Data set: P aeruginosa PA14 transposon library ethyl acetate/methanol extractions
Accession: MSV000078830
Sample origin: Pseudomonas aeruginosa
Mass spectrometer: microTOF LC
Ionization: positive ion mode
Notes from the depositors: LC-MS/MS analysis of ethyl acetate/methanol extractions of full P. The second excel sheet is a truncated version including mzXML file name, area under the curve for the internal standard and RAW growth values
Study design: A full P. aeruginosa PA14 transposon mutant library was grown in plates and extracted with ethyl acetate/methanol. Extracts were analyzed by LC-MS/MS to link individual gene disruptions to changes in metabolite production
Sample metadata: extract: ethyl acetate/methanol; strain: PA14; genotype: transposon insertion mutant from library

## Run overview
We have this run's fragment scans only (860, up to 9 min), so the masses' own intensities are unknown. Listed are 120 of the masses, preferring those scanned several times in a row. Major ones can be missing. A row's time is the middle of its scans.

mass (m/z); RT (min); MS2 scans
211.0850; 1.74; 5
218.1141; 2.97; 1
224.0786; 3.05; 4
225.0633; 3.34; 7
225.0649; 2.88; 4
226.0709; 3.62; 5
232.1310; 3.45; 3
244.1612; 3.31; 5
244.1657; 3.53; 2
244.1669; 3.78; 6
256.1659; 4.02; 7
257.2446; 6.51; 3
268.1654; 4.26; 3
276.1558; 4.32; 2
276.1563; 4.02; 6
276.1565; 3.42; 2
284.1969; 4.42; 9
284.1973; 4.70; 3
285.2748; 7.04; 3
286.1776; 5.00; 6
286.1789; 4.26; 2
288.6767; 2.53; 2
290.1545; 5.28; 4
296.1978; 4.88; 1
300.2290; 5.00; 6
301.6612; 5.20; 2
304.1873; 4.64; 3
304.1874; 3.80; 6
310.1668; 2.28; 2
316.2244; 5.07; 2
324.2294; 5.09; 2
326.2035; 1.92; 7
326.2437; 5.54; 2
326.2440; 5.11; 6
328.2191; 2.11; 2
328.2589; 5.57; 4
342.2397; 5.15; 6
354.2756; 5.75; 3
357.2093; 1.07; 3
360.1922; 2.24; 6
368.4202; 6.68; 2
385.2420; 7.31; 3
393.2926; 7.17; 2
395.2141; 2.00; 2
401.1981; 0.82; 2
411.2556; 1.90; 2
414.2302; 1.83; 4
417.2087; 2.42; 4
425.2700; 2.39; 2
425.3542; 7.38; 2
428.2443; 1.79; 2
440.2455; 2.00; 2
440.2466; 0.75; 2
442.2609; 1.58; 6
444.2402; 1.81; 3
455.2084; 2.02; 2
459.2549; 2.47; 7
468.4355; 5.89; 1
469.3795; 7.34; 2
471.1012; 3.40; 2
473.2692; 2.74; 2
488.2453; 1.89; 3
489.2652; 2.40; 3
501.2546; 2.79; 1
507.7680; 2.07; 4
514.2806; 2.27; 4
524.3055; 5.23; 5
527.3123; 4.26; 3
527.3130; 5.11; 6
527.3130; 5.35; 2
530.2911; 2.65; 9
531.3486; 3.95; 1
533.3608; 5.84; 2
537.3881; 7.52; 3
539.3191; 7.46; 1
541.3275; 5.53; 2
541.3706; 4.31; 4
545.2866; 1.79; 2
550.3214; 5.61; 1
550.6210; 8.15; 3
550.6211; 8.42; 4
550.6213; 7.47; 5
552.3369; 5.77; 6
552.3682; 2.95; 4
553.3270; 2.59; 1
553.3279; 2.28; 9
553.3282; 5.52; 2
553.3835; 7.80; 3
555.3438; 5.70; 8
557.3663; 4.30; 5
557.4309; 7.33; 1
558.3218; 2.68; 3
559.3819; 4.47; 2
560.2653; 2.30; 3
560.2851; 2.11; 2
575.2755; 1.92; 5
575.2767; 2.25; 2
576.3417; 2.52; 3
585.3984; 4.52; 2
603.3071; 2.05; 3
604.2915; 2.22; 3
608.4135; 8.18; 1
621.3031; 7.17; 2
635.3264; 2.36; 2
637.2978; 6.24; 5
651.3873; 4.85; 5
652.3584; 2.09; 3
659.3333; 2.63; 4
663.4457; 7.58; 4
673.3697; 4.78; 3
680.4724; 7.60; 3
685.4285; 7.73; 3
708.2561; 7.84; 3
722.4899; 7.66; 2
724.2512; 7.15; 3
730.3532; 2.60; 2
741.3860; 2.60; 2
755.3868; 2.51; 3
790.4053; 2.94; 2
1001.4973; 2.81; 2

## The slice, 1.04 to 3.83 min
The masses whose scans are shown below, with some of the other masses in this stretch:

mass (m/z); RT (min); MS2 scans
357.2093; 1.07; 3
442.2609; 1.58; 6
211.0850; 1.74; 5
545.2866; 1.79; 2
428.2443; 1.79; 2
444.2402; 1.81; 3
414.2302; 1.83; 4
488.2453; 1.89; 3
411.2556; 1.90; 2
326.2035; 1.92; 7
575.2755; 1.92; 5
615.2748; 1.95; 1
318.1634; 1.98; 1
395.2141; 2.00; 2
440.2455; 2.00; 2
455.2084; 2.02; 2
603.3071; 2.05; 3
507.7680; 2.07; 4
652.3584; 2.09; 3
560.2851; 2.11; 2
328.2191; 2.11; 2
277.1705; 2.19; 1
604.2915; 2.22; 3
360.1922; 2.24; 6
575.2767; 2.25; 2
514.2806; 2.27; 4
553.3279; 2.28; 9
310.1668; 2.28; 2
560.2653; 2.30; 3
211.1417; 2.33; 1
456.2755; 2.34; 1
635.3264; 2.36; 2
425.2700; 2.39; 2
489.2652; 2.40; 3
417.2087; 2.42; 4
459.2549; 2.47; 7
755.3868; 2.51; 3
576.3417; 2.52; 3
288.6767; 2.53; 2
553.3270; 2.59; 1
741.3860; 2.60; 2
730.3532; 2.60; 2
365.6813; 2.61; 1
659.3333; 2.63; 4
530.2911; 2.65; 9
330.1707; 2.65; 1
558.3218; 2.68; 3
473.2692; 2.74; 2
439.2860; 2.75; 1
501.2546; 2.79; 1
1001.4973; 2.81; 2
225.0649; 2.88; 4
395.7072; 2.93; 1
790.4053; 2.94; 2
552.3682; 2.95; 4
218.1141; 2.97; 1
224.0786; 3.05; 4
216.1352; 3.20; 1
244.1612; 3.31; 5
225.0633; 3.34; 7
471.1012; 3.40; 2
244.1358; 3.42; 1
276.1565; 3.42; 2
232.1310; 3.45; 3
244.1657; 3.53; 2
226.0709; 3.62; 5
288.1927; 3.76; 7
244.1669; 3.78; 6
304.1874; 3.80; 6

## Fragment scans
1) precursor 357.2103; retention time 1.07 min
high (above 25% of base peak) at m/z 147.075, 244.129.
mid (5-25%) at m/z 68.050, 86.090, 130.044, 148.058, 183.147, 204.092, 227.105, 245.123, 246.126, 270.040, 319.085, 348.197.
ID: Best ion formula, uncertain: C16H29N4O5+. (p = 0.56).
Candidates for C16H28N4O5 [M+H]+, with the chance of each:
Ile-Pro-Gln, CCC(C)C(N)C(=O)N1CCCC1C(=O)NC(CCC(N)=O)C(=O)O 0.32
Leu-Pro-Gln, CC(C)CC(N)C(=O)N1CCCC1C(=O)NC(CCC(N)=O)C(=O)O 0.05
none of these 0.63
Assigned peaks:
68.050 C4H6N+
147.075 C5H11N2O3+
244.129 C10H18N3O4+
245.123 C9H17N4O4+

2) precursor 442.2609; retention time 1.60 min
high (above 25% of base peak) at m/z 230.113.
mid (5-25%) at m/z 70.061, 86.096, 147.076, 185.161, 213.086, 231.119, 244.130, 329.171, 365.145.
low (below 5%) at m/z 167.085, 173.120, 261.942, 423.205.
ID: C20H36N5O6+; most likely C20H35N5O6 as [M+H]+. No structure assigned. (p = 0.77).
Candidates for C20H35N5O6 [M+H]+, with the chance of each:
CCC(C)C(N)C(=O)NC(C(=O)N1CCCC1C(=O)NC(CC(N)=O)C(=O)O)C(C)C (in silico) 0.10
CC(C)CC(N)C(=O)NC(C(=O)N1CCCC1C(=O)NC(CC(N)=O)C(=O)O)C(C)C (in silico) 0.05
none of these 0.85
Assigned peaks:
86.096 C5H12N+
147.076 C5H11N2O3+
213.086 C9H13N2O4+
230.113 C9H16N3O4+
244.130 C10H18N3O4+
329.171 C15H25N2O6+

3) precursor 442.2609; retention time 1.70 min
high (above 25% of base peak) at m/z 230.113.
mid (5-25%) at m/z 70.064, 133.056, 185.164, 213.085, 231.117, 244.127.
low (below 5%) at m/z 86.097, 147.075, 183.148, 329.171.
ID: C20H36N5O6+; most likely C20H35N5O6 as [M+H]+. No structure assigned. (p = 0.79).
Candidates for C20H35N5O6 [M+H]+, with the chance of each:
CCC(C)C(N)C(=O)NC(C(=O)N1CCCC1C(=O)NC(CC(N)=O)C(=O)O)C(C)C (in silico) 0.10
CC(C)CC(N)C(=O)NC(C(=O)N1CCCC1C(=O)NC(CC(N)=O)C(=O)O)C(C)C (in silico) 0.05
none of these 0.85
Assigned peaks:
70.064 C4H8N+
86.097 C5H12N+
185.164 C10H21N2O+
230.113 C9H16N3O4+

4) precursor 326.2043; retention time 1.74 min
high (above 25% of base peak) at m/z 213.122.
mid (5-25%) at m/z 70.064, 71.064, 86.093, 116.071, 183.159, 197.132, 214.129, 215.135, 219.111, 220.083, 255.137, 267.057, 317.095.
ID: Best ion formula, uncertain: C16H28N3O4+. (p = 0.57).
Candidates for C16H27N3O4 [M+H]+, with the chance of each:
Ile-Pro-Pro, CCC(C)C(N)C(=O)N1CCCC1C(=O)N1CCCC1C(=O)O 0.37
Leu-Pro-Pro, CC(C)CC(N)C(=O)N1CCCC1C(=O)N1CCCC1C(=O)O 0.14
none of these 0.49
Assigned peaks:
70.064 C4H8N+
116.071 C5H10NO2+
197.132 C15H17+
213.122 C10H17N2O3+

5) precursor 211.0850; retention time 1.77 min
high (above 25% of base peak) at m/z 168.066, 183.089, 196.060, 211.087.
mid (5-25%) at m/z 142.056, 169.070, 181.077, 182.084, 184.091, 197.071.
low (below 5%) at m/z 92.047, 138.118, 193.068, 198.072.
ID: Likely Pyocyanin, C[n+]1c2ccccc2nc2c([O-])cccc21 (C13H10N2O, [M+H]+). (p = 0.89).
Candidates for C13H10N2O [M+H]+, with the chance of each:
Pyocyanin, C[n+]1c2ccccc2nc2c([O-])cccc21 0.89
none of these 0.11
Assigned peaks:
181.077 C12H9N2+ (CH2O lost)
197.071 C12H9N2O+ (CH2 lost)
211.087 C13H11N2O+ precursor

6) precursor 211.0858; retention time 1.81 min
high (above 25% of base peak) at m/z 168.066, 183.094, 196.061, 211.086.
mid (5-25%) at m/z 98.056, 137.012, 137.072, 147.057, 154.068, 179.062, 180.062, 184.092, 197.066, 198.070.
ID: Likely Pyocyanin, C[n+]1c2ccccc2nc2c([O-])cccc21 (C13H10N2O, [M+H]+).

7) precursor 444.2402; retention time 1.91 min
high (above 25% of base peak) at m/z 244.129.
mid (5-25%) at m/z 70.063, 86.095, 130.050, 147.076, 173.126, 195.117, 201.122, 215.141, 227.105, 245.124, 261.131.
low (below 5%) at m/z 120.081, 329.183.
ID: Best ion formula, uncertain: C25H34NO6+. The call may need more than this one scan. (p = 0.68).
Assigned peaks:
195.117 C15H15+
215.141 C15H19O+
227.105 C15H15O2+
261.131 C12H21O6+

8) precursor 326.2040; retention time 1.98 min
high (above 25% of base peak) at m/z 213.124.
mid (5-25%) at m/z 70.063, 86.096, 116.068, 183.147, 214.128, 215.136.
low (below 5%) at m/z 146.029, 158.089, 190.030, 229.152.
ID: [M+H]+ of C16H27N3O4; a weak lead is Ile-Pro-Pro, CCC(C)C(N)C(=O)N1CCCC1C(=O)N1CCCC1C(=O)O or something close to it. (p = 0.51).
Candidates for C16H27N3O4 [M+H]+, with the chance of each:
Ile-Pro-Pro, CCC(C)C(N)C(=O)N1CCCC1C(=O)N1CCCC1C(=O)O 0.37
Leu-Pro-Pro, CC(C)CC(N)C(=O)N1CCCC1C(=O)N1CCCC1C(=O)O 0.30
none of these 0.33
Assigned peaks:
86.096 C5H12N+
213.124 C10H17N2O3+

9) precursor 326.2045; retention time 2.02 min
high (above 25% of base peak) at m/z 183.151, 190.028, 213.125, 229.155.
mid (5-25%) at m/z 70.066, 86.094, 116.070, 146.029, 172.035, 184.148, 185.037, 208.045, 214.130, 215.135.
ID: Best ion formula, uncertain: C11H28N5O6+. May be an in-source fragment. (p = 0.67).
Assigned peaks:
70.066 C4H8N+
116.070 C5H10NO2+
172.035 C5H6N3O4+
183.151 C10H19N2O+
213.125 C10H17N2O3+

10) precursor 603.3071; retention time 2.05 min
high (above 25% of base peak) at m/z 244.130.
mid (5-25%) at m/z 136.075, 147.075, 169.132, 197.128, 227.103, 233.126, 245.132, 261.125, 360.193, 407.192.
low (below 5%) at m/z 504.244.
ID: [M+H]+ of C29H42N6O8; probably CC(C)C(N)C(=O)N1CCCC1C(=O)NC(Cc1ccc(O)cc1)C(=O)N1CCCC1C(=O)NC(CCC(N)=O)C(=O)O or a near isomer. (p = 0.78).
Assigned peaks:
136.075 C8H10NO+
147.075 C5H11N2O3+
197.128 C10H17N2O2+
244.130 C10H18N3O4+

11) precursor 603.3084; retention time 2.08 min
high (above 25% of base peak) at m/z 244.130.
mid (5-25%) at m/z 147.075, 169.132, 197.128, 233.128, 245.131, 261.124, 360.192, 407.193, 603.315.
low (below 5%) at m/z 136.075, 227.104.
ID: [M+H]+ of C29H42N6O8; probably CC(C)C(N)C(=O)N1CCCC1C(=O)NC(Cc1ccc(O)cc1)C(=O)N1CCCC1C(=O)NC(CCC(N)=O)C(=O)O or a near isomer. (p = 0.80). Likely class: Polypeptides.
Assigned peaks:
136.075 C8H10NO+
197.128 C10H17N2O2+
233.128 C13H17N2O2+
261.124 C14H17N2O3+
603.315 C29H43N6O8+ precursor

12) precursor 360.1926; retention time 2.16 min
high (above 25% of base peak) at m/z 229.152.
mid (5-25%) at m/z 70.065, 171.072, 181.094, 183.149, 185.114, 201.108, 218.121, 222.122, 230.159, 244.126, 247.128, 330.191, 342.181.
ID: Best ion formula, uncertain: C16H30N3O4S+. This scan alone may not settle the call. (p = 0.64).
Candidates for C16H29N3O4S [M+H]+, with the chance of each:
Met-Pro-Ile, CCC(C)C(NC(=O)C1CCCN1C(=O)C(N)CCSC)C(=O)O 0.21
Met-Pro-Leu, CSCCC(N)C(=O)N1CCCC1C(=O)NC(CC(C)C)C(=O)O 0.04
none of these 0.75
Assigned peaks:
70.065 C4H8N+
183.149 C10H19N2O+
201.108 C9H17N2OS+
218.121 C10H20NO2S+
222.122 C11H16N3O2+
229.152 C11H21N2O3+
230.159 C12H24NOS+
244.126 C10H18N3O4+
247.128 C14H19N2S+
342.181 C16H28N3O3S+ (H2O lost)

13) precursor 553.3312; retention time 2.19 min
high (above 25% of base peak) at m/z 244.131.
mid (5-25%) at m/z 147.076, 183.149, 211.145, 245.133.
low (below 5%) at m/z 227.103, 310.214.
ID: [M+H]+ of C26H44N6O7; a weak lead is CC(C)CC(N)C(=O)N1CCCC1C(=O)NC(C(=O)N1CCCC1C(=O)NC(CCC(N)=O)C(=O)O)C(C)C or something close to it. (p = 0.54).
Assigned peaks:
147.076 C5H11N2O3+
183.149 C10H19N2O+
211.145 C11H19N2O2+

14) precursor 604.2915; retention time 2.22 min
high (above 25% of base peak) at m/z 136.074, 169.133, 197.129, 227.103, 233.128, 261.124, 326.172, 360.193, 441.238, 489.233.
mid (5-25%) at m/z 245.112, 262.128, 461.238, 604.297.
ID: [M+H]+ of C29H41N5O9; probably beta-casochemotide-1, CC(C)C(NC(=O)C1CCCN1C(=O)C(N)Cc1ccc(O)cc1)C(=O)NC(CCC(=O)O)C(=O)N1CCCC1C(=O)O or a near isomer. (p = 0.74).
Assigned peaks:
169.133 C9H17N2O+
197.129 C10H17N2O2+
227.103 C10H15N2O4+
233.128 C13H17N2O2+
245.112 C10H17N2O5+
489.233 C24H33N4O7+
604.297 C29H42N5O9+ precursor

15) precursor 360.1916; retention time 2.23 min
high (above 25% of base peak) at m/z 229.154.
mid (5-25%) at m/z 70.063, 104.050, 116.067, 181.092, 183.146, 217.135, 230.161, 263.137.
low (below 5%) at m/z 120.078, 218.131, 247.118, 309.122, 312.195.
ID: C16H30N3O4S+; most likely C16H29N3O4S as [M+H]+. No structure assigned. (p = 0.88).
Candidates for C16H29N3O4S [M+H]+, with the chance of each:
Met-Pro-Ile, CCC(C)C(NC(=O)C1CCCN1C(=O)C(N)CCSC)C(=O)O 0.26
Met-Pro-Leu, CSCCC(N)C(=O)N1CCCC1C(=O)NC(CC(C)C)C(=O)O 0.21
none of these 0.53
Assigned peaks:
70.063 C4H8N+
104.050 C7H6N+
120.078 C3H10N3O2+
229.154 C11H21N2O3+
263.137 C14H19N2O3+

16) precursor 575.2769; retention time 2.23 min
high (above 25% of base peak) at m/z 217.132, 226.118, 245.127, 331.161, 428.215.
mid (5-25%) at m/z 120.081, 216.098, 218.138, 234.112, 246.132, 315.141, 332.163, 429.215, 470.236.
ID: [M+H]+ of C27H38N6O8; probably NC(=O)CCC(NC(=O)C1CCCN1C(=O)C1CCCN1C(=O)C(N)Cc1ccccc1)C(=O)NC(CO)C(=O)O or a near isomer. (p = 0.74).
Assigned peaks:
120.081 C8H10N+
216.098 C8H14N3O4+
226.118 C10H16N3O3+
234.112 C13H16NO3+
470.236 C24H32N5O5+

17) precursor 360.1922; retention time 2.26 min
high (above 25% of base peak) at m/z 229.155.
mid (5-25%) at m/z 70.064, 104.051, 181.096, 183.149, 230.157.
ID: C16H30N3O4S+; most likely C16H29N3O4S as [M+H]+. No structure assigned. (p = 0.91).
Candidates for C16H29N3O4S [M+H]+, with the chance of each:
Met-Pro-Ile, CCC(C)C(NC(=O)C1CCCN1C(=O)C(N)CCSC)C(=O)O 0.26
Met-Pro-Leu, CSCCC(N)C(=O)N1CCCC1C(=O)NC(CC(C)C)C(=O)O 0.21
none of these 0.53
Assigned peaks:
70.064 C4H8N+
104.051 C7H6N+
181.096 C9H13N2O2+
183.149 C10H19N2O+
229.155 C11H21N2O3+

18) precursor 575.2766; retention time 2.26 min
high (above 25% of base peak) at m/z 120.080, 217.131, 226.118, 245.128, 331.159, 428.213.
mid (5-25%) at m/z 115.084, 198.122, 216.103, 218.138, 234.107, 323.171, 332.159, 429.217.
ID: [M+H]+ of C27H38N6O8; probably NC(=O)CCC(NC(=O)C1CCCN1C(=O)C1CCCN1C(=O)C(N)Cc1ccccc1)C(=O)NC(CO)C(=O)O or a near isomer. (p = 0.74).
Assigned peaks:
120.080 C8H10N+
216.103 C13H14NO2+
226.118 C10H16N3O3+
234.107 C8H16N3O5+
245.128 C14H17N2O2+

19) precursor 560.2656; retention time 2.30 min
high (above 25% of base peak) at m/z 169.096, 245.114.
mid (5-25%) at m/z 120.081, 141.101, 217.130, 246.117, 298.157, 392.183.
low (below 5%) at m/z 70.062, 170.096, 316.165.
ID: [M+H]+ of C27H37N5O8; probably CC(N)C(=O)N1CCCC1C(=O)NC(Cc1ccccc1)C(=O)N1CCCC1C(=O)NC(CCC(=O)O)C(=O)O or a near isomer. (p = 0.78).
Assigned peaks:
120.081 C8H10N+
169.096 C8H13N2O2+
217.130 C8H17N4O3+

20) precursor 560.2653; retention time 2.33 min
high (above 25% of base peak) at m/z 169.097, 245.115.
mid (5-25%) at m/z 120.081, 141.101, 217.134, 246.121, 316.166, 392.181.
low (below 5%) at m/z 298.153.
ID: [M+H]+ of C27H37N5O8; probably CC(N)C(=O)N1CCCC1C(=O)NC(Cc1ccccc1)C(=O)N1CCCC1C(=O)NC(CCC(=O)O)C(=O)O or a near isomer. (p = 0.78).
Assigned peaks:
120.081 C8H10N+
141.101 C7H13N2O+
169.097 C8H13N2O2+
217.134 C13H17N2O+

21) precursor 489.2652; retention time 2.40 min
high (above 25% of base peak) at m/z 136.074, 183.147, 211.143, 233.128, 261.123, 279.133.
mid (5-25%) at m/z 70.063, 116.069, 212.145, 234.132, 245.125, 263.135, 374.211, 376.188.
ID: [M+H]+ of C25H36N4O6; a weak lead is CC(C)CC(N)C(=O)N1CCCC1C(=O)NC(Cc1ccc(O)cc1)C(=O)N1CCCC1C(=O)O or something close to it. (p = 0.53). Likely class: Polypeptides.
Candidates for C25H36N4O6 [M+H]+, with the chance of each:
CC(C)CC(N)C(=O)N1CCCC1C(=O)NC(Cc1ccc(O)cc1)C(=O)N1CCCC1C(=O)O 0.38
CCC(C)C(N)C(=O)N1CCCC1C(=O)NC(Cc1ccc(O)cc1)C(=O)N1CCCC1C(=O)O (in silico) 0.06
none of these 0.56
Assigned peaks:
183.147 C10H19N2O+
211.143 C11H19N2O2+
233.128 C13H17N2O2+
245.125 C9H17N4O4+
261.123 C14H17N2O3+
263.135 C9H19N4O5+
279.133 C14H19N2O4+

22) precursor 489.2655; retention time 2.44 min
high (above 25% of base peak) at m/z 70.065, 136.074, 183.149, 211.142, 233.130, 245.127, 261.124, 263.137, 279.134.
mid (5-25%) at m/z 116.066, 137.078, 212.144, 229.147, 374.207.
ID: [M+H]+ of C25H36N4O6; a weak lead is CC(C)CC(N)C(=O)N1CCCC1C(=O)NC(Cc1ccc(O)cc1)C(=O)N1CCCC1C(=O)O or something close to it. (p = 0.52).
Candidates for C25H36N4O6 [M+H]+, with the chance of each:
CC(C)CC(N)C(=O)N1CCCC1C(=O)NC(Cc1ccc(O)cc1)C(=O)N1CCCC1C(=O)O 0.38
CCC(C)C(N)C(=O)N1CCCC1C(=O)NC(Cc1ccc(O)cc1)C(=O)N1CCCC1C(=O)O (in silico) 0.06
none of these 0.56
Assigned peaks:
70.065 C4H8N+
183.149 C10H19N2O+
229.147 C13H17N4+
245.127 C14H17N2O2+
279.134 C14H19N2O4+
374.207 C20H28N3O4+

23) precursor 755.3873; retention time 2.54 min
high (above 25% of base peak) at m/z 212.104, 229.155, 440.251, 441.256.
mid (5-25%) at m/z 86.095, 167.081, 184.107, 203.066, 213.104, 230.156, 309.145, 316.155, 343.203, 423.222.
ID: C33H55N8O12+; most likely C33H54N8O12 as [M+H]+. No structure assigned. (p = 0.87).
Assigned peaks:
86.095 C5H12N+
167.081 C8H11N2O2+
184.107 C8H14N3O2+
212.104 C9H14N3O3+
229.155 C11H21N2O3+

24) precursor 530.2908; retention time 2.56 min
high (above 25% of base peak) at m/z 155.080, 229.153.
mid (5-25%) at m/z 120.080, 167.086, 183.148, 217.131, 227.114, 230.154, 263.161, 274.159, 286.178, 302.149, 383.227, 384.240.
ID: Best ion formula, uncertain: C22H40N7O8+. The call may need more than this one scan. (p = 0.67).
Assigned peaks:
120.080 C8H10N+
155.080 C7H11N2O2+
167.086 C13H11+
217.131 C8H17N4O3+
229.153 C11H21N2O3+
302.149 C11H20N5O5+

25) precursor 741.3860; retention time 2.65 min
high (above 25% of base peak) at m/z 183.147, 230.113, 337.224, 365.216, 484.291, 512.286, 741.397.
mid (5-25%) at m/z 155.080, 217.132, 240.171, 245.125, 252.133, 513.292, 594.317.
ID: [M+H]+ of C36H52N8O9; a weak lead is CCC(C)C(NC(=O)C1CCCN1C(=O)CNC(=O)C1CCCN1C(=O)C(N)Cc1ccccc1)C(=O)N1CCCC1C(=O)NC(CC(N)=O)C(=O)O or something close to it. (p = 0.54).
Assigned peaks:
240.171 C12H22N3O2+
252.133 C12H18N3O3+
741.397 C36H53N8O9+ precursor

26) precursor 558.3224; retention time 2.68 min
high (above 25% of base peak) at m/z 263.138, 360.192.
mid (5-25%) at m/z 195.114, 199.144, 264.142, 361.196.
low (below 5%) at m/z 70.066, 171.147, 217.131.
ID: [M+H]+ of C29H43N5O6; probably CC(C)C(N)C(=O)NC(C(=O)N1CCCC1C(=O)N1CCCC1C(=O)NC(Cc1ccccc1)C(=O)O)C(C)C or a near isomer. (p = 0.78). Likely class: Polypeptides.
Assigned peaks:
195.114 C10H15N2O2+
199.144 C10H19N2O2+
263.138 C14H19N2O3+

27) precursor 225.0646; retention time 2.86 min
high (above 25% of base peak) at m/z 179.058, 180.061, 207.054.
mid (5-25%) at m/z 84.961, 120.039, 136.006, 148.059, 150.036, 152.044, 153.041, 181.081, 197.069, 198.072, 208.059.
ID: [M+H]+ of C13H8N2O2: phenazine-1-carboxylic acid, O=C(O)c1cccc2nc3ccccc3nc12.

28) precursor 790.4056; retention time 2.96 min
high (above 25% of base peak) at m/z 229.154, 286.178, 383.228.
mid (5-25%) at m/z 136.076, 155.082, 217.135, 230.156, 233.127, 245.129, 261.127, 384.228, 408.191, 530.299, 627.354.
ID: [M+H]+ of C41H55N7O9; probably CCC(C)C(NC(=O)C1CCCN1C(=O)CNC(=O)C1CCCN1C(=O)C(Cc1ccccc1)NC(=O)C1CCCN1C(=O)C(N)Cc1ccc(O)cc1)C(=O)O or a near isomer. (p = 0.72).
Assigned peaks:
136.076 C8H10NO+
155.082 C7H11N2O2+
217.135 C13H17N2O+
229.154 C11H21N2O3+
233.127 C13H17N2O2+
245.129 C14H17N2O2+
261.127 C19H17O+

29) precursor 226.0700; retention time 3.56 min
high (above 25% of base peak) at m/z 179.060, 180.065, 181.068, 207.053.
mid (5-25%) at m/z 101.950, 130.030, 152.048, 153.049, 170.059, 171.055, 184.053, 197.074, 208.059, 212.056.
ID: Composition C13H9N2O2+; not identified further. What was isolated is the M+1 isotope of that ion.

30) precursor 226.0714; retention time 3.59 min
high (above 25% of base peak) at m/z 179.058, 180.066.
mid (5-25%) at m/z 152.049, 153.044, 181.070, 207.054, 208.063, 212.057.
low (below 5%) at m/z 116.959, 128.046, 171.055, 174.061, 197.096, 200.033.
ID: Best ion formula, uncertain: C13H9N2O2+. What was isolated is the M+1 isotope of that ion.

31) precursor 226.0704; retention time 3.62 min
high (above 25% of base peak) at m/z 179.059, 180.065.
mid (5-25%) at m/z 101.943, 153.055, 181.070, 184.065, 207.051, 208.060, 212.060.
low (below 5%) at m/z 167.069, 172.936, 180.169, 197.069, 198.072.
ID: Composition C13H9N2O2+; not identified further. What was isolated is the M+1 isotope of that ion.

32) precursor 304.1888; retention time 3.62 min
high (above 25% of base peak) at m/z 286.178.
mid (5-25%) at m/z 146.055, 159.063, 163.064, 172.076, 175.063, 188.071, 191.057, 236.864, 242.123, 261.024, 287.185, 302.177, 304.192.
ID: Best ion formula, uncertain: C18H26NO3+. This scan alone may not settle the call. (p = 0.80).
Assigned peaks:
172.076 C11H10NO+
188.071 C11H10NO2+
286.178 C18H24NO2+ (H2O lost)
304.192 C18H26NO3+ precursor

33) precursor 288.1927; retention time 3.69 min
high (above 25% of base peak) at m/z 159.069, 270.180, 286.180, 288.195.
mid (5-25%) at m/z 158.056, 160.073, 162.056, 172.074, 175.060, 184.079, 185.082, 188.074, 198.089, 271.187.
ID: Best ion formula, uncertain: C18H26NO2+.

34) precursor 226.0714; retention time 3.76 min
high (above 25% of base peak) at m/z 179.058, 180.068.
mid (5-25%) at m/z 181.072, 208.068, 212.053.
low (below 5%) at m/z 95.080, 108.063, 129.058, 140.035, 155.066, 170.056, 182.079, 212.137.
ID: Likely phenazine-1-carboxylic acid, O=C(O)c1cccc2nc3ccccc3nc12 (C13H8N2O2, [M+H]+). What was isolated is the M+1 isotope of that ion. (p = 0.77)

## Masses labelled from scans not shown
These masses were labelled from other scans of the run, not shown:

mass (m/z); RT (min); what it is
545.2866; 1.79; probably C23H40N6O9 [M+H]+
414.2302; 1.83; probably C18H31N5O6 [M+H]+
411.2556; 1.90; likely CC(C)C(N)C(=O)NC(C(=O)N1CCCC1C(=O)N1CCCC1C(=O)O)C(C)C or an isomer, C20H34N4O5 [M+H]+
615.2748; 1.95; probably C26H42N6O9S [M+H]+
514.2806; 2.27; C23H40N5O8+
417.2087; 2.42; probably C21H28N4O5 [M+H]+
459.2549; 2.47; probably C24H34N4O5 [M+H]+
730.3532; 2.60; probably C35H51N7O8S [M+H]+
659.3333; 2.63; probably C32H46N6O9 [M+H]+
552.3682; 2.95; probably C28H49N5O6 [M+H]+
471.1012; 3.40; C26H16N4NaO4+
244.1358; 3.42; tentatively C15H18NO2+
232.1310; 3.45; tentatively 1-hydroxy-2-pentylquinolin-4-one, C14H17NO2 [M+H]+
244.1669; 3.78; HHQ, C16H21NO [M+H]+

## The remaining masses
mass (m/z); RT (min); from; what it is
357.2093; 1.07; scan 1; tentatively C16H29N4O5+
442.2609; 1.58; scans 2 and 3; probably C20H35N5O6 [M+H]+
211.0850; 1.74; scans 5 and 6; likely Pyocyanin, C13H10N2O [M+H]+
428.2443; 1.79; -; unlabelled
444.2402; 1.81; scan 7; tentatively C25H34NO6+
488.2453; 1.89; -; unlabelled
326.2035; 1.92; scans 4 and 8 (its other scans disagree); tentatively Ile-Pro-Pro or an isomer, C16H27N3O4 [M+H]+
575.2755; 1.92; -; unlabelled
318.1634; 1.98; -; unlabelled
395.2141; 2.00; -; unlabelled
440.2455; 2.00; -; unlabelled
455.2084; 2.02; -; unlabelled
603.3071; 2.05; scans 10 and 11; likely CC(C)C(N)C(=O)N1CCCC1C(=O)NC(Cc1ccc(O)cc1)C(=O)N1CCCC1C(=O)NC(CCC(N)=O)C(=O)O or an isomer, C29H42N6O8 [M+H]+
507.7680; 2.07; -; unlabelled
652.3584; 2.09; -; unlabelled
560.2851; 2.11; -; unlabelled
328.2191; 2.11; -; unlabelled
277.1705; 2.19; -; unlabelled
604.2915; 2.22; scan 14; likely beta-casochemotide-1 or an isomer, C29H41N5O9 [M+H]+
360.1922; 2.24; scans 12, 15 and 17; probably C16H29N3O4S [M+H]+
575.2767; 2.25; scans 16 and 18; likely NC(=O)CCC(NC(=O)C1CCCN1C(=O)C1CCCN1C(=O)C(N)Cc1ccccc1)C(=O)NC(CO)C(=O)O or an isomer, C27H38N6O8 [M+H]+
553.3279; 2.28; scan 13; tentatively CC(C)CC(N)C(=O)N1CCCC1C(=O)NC(C(=O)N1CCCC1C(=O)NC(CCC(N)=O)C(=O)O)C(C)C or an isomer, C26H44N6O7 [M+H]+
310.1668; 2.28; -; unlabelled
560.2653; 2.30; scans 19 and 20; likely CC(N)C(=O)N1CCCC1C(=O)NC(Cc1ccccc1)C(=O)N1CCCC1C(=O)NC(CCC(=O)O)C(=O)O or an isomer, C27H37N5O8 [M+H]+
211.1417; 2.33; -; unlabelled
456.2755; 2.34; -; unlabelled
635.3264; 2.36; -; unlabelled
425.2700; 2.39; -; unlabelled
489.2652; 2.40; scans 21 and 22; tentatively CC(C)CC(N)C(=O)N1CCCC1C(=O)NC(Cc1ccc(O)cc1)C(=O)N1CCCC1C(=O)O or an isomer, C25H36N4O6 [M+H]+
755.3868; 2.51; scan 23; probably C33H54N8O12 [M+H]+
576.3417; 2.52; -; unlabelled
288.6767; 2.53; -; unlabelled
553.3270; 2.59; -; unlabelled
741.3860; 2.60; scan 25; tentatively CCC(C)C(NC(=O)C1CCCN1C(=O)CNC(=O)C1CCCN1C(=O)C(N)Cc1ccccc1)C(=O)N1CCCC1C(=O)NC(CC(N)=O)C(=O)O or an isomer, C36H52N8O9 [M+H]+
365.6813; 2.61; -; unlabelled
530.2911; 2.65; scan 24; tentatively C22H40N7O8+
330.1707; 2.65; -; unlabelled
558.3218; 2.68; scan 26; likely CC(C)C(N)C(=O)NC(C(=O)N1CCCC1C(=O)N1CCCC1C(=O)NC(Cc1ccccc1)C(=O)O)C(C)C or an isomer, C29H43N5O6 [M+H]+
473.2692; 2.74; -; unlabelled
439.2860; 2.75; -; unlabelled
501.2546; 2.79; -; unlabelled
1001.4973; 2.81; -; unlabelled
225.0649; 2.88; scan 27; likely phenazine-1-carboxylic acid, C13H8N2O2 [M+H]+
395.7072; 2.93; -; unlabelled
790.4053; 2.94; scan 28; likely CCC(C)C(NC(=O)C1CCCN1C(=O)CNC(=O)C1CCCN1C(=O)C(Cc1ccccc1)NC(=O)C1CCCN1C(=O)C(N)Cc1ccc(O)cc1)C(=O)O or an isomer, C41H55N7O9 [M+H]+
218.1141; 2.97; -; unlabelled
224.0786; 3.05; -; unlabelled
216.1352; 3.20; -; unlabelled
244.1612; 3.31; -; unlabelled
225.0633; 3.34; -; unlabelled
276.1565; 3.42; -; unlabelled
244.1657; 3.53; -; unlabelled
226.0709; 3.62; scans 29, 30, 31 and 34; perhaps an isotope peak of C13H9N2O2+
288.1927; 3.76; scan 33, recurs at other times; tentatively C18H26NO2+ (perhaps background, or a peak's tail)
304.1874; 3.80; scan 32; tentatively C18H26NO3+